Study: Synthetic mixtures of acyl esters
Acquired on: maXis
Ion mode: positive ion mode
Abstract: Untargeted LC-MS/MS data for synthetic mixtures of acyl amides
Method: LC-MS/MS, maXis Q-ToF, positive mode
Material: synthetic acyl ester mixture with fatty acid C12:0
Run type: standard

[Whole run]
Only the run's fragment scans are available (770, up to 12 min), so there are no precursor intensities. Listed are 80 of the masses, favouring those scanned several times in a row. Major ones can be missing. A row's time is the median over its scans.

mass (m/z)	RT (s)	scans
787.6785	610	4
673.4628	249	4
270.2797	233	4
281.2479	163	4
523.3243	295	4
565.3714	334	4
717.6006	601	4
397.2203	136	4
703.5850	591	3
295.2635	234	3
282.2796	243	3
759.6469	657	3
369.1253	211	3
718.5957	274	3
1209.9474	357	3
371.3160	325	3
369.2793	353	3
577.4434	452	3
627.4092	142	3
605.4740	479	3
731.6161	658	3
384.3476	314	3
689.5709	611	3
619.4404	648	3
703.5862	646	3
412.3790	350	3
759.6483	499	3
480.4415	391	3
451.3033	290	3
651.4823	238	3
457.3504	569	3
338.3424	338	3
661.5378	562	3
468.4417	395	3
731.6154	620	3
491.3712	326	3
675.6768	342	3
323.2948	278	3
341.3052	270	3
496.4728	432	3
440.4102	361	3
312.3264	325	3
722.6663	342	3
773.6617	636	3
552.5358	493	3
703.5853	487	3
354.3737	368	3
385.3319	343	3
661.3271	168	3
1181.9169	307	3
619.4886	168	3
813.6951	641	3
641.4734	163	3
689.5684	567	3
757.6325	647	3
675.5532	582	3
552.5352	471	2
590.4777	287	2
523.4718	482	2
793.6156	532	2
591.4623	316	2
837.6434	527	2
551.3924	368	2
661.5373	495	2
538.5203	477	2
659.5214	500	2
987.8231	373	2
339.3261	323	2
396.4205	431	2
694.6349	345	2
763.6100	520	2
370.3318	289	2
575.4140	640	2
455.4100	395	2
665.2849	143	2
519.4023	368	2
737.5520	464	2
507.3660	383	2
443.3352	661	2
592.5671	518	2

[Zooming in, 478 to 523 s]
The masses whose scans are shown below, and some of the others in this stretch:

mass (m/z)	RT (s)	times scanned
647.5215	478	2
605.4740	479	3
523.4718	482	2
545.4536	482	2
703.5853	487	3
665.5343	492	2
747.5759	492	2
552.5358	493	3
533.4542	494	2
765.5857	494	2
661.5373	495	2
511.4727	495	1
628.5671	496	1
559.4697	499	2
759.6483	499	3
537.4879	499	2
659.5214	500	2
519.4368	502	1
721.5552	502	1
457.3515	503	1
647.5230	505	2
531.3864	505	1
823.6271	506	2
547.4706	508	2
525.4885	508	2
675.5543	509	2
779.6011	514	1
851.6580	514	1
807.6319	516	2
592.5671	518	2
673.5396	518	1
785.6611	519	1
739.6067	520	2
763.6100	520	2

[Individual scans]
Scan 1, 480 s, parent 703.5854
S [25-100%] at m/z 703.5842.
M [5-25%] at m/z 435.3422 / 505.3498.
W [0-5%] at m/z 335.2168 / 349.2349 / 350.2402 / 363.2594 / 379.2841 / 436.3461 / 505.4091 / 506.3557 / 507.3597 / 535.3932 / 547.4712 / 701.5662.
Tentative composition C42H80NaO6+.

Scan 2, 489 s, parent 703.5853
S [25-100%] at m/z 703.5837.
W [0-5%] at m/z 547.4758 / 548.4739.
Tentative composition C42H80NaO6+. A better scan would help confirm this.

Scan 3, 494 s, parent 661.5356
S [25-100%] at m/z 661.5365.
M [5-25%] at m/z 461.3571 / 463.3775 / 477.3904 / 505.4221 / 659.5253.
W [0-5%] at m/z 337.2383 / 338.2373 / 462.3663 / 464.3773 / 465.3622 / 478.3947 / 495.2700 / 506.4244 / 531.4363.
Tentative composition C39H74NaO6+. A better scan would help confirm this. Confidence 0.55.
Peak assignments:
661.5365 = precursor
505.4221 = C30H58NaO4+
477.3904 = C28H54NaO4+
337.2383 = C20H33O4+

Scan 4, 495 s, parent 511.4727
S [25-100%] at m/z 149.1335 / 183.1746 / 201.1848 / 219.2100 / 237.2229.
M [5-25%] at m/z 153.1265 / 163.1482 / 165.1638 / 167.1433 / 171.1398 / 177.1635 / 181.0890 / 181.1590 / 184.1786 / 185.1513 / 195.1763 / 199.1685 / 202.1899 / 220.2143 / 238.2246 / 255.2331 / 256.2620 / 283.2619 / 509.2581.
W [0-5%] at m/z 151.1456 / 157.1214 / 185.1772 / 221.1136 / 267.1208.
Ion formula C32H63O4+; adduct and structure open. Confidence 1.00. Likely class: Fatty Acyls.
Peak assignments:
219.2100 = C16H27+
201.1848 = C12H25O2+
199.1685 = C12H23O2+
183.1746 = C12H23O+
181.1590 = C12H21O+
177.1635 = C13H21+
167.1433 = C11H19O+
165.1638 = C12H21+
163.1482 = C12H19+
153.1265 = C10H17O+

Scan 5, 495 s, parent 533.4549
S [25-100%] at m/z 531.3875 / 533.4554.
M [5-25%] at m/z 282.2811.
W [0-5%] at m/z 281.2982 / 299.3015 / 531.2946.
Tentative composition C32H62NaO4+. A better scan would help confirm this.

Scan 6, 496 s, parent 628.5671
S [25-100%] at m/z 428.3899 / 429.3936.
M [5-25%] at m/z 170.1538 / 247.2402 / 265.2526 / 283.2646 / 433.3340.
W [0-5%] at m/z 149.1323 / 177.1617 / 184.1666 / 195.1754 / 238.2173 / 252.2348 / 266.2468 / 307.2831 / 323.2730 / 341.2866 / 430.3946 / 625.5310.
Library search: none. Ranked ion formulas (unconfirmed): C41H74NO3+, score 0.57. If C41H74NO3+: fragments: 428.3899 C29H50NO+, 265.2526 C18H33O+, 170.1538 C10H20NO+.

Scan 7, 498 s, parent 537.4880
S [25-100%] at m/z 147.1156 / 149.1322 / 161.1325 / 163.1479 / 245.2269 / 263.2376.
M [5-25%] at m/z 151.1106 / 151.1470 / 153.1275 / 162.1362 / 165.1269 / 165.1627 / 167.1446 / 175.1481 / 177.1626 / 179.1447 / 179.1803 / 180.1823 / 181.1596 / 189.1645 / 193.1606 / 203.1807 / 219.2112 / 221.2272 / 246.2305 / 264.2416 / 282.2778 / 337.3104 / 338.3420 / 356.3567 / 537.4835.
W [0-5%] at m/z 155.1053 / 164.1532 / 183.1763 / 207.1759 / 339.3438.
Tentative composition C34H65O4+. Confidence 0.87. Likely class: Fatty Acyls.
Peak assignments:
537.4835 = precursor
337.3104 = C22H41O2+
263.2376 = C18H31O+
245.2269 = C18H29+
221.2272 = C16H29+
219.2112 = C16H27+
189.1645 = C14H21+
181.1596 = C12H21O+
179.1803 = C13H23+
175.1481 = C13H19+
165.1269 = C11H17O+
163.1479 = C12H19+
161.1325 = C12H17+
153.1275 = C10H17O+
149.1322 = C11H17+

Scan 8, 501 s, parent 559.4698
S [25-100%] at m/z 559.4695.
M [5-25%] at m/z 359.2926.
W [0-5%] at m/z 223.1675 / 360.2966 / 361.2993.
Tentative composition C34H64NaO4+. Confidence 0.77.
Peak assignments:
559.4695 = precursor
359.2926 = C22H40NaO2+
223.1675 = C12H24NaO2+
Candidates for C34H64O4 [M+Na]+, with the chance of each:
13-(9Z-hexadecenoyloxy)-octadecanoate, CCCCCCC=CCCCCCCCC(=O)OC(CCCCC)CCCCCCCCCCCC(=O)O (0.07)
10-[(Z)-hexadec-9-enoyl]oxyoctadecanoic acid, CCCCCCC=CCCCCCCCC(=O)OC(CCCCCCCC)CCCCCCCCC(=O)O (0.04)
5-(9Z-hexadecenoyloxy)-octadecanoate, CCCCCCC=CCCCCCCCC(=O)OC(CCCCCCCCCCCCC)CCCC(=O)O (0.04)
12-hydroxy stearic acid-C16:1, CCCCCCC=CCCCCCCCC(=O)OC(CCCCCC)CCCCCCCCCCC(=O)O (0.04)
FAHFA 34:1, CCCCCCC=CCCCCCCCC(=O)OC(CCCCCCCCC)CCCCCCCC(=O)O (0.03)
none of these (0.78)

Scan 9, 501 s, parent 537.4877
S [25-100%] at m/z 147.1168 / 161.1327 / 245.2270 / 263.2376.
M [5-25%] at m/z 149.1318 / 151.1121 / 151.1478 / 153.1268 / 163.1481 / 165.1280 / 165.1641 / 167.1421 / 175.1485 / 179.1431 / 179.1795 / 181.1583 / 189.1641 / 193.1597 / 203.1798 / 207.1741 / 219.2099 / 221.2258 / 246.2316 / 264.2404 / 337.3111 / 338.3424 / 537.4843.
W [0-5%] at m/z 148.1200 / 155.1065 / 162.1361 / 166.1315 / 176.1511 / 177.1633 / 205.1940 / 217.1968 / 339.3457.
Tentative composition C34H65O4+. Confidence 0.87. Likely class: Fatty Acyls.
Peak assignments:
537.4843 = precursor
337.3111 = C22H41O2+
263.2376 = C18H31O+
245.2270 = C18H29+
221.2258 = C16H29+
219.2099 = C16H27+
207.1741 = C14H23O+
203.1798 = C15H23+
189.1641 = C14H21+
181.1583 = C12H21O+
179.1795 = C13H23+
179.1431 = C12H19O+
177.1633 = C13H21+
175.1485 = C13H19+
167.1421 = C11H19O+
165.1641 = C12H21+
165.1280 = C11H17O+
163.1481 = C12H19+
161.1327 = C12H17+
153.1268 = C10H17O+
151.1478 = C11H19+
151.1121 = C10H15O+
149.1318 = C11H17+
147.1168 = C11H15+

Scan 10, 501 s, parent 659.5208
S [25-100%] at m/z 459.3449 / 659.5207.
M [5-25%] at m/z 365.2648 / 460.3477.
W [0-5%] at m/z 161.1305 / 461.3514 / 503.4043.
Tentative composition C39H72NaO6+. A better scan would help confirm this. Confidence 0.63.
Peak assignments:
659.5207 = precursor
459.3449 = C27H48NaO4+

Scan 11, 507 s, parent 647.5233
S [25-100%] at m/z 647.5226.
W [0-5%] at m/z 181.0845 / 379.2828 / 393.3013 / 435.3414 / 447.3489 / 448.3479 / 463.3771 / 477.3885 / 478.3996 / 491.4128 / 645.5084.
Tentative composition C38H72NaO6+.

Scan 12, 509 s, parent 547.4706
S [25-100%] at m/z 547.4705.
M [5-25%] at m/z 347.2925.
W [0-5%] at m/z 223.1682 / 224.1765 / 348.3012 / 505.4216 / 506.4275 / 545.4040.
Ion C33H64NaO4+, likely [M+Na]+ of C33H64O4; structure open. Confidence 0.93. Likely class: Fatty Acyls. Another ion of the same compound would help confirm this.
Peak assignments:
547.4705 = precursor
505.4216 = C30H58NaO4+
347.2925 = C21H40NaO2+

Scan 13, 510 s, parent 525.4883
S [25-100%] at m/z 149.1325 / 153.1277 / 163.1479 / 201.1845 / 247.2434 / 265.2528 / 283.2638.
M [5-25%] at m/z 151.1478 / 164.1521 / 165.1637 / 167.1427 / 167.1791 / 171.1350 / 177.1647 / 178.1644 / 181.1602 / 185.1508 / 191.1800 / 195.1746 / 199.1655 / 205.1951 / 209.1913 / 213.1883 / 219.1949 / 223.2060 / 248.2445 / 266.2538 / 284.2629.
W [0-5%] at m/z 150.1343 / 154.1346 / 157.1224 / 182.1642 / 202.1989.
Appears at about the same time as scan 12, and the two masses fit one molecule, C33H64O4, as [M+Na]+ there and [M+H]+ here. That would make the ion C33H65O4+.
Peak assignments:
283.2638 = C18H35O2+
265.2528 = C18H33O+
223.2060 = C15H27O+
219.1949 = C12H27O3+
205.1951 = C15H25+
201.1845 = C12H25O2+
195.1746 = C13H23O+
191.1800 = C14H23+
177.1647 = C13H21+
167.1791 = C12H23+
167.1427 = C11H19O+
165.1637 = C12H21+
163.1479 = C12H19+
157.1224 = C9H17O2+
153.1277 = C10H17O+
151.1478 = C11H19+
149.1325 = C11H17+

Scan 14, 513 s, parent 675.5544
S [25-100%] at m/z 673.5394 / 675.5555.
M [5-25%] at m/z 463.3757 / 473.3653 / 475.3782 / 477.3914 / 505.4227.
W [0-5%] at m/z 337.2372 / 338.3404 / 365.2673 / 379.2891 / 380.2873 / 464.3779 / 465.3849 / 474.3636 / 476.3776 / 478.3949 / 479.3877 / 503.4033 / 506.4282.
Tentative composition C42H75O6+. A better scan would help confirm this.

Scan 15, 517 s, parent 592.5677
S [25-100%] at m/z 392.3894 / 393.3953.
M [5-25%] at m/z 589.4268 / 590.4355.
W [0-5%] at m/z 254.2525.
Likely the lipid Cer 38:2;O2 (C38H73NO3, [M+H]+). Confidence 0.86.
Peak assignments:
392.3894 = C26H50NO+

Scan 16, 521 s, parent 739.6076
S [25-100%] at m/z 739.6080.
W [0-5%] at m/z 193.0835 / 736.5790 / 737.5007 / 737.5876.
Tentative composition C42H84NaO8+.

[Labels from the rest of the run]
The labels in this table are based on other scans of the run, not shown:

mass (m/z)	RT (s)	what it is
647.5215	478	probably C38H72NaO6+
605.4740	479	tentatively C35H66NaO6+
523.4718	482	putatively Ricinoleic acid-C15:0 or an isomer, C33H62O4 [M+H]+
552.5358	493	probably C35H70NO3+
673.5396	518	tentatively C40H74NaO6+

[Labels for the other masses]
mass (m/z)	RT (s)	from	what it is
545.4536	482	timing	probably [M+Na]+ of the molecule that gives 523.4718 (putatively Ricinoleic acid-C15:0 or an isomer)
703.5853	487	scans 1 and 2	tentatively C42H80NaO6+
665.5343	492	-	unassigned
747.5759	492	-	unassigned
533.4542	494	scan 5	tentatively C32H62NaO4+
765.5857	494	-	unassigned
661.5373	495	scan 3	tentatively C39H74NaO6+
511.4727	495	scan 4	C32H63O4+
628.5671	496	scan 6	unassigned
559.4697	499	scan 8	tentatively C34H64NaO4+
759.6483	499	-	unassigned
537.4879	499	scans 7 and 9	tentatively C34H65O4+
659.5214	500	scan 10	tentatively C39H72NaO6+
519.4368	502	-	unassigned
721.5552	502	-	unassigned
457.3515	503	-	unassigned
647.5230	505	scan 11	tentatively C38H72NaO6+
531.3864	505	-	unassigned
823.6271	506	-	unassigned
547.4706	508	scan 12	probably C33H64O4 [M+Na]+
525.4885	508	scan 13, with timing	probably [M+H]+ of the molecule that gives 547.4706 (C33H64O4)
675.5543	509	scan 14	tentatively C42H75O6+
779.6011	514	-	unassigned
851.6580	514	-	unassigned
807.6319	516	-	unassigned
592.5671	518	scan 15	likely Cer 38:2;O2, C38H73NO3 [M+H]+
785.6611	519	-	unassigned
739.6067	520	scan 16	tentatively C42H84NaO8+
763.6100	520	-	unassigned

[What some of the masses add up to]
- At 482 s, 2 masses probably come from one molecule, putatively Ricinoleic acid-C15:0 or an isomer (C33H62O4): 523.4718 [M+H]+ and 545.4536 [M+Na]+.
- At 508 s, 2 masses probably come from one molecule, C33H64O4: 547.4706 [M+Na]+ and 525.4885 [M+H]+.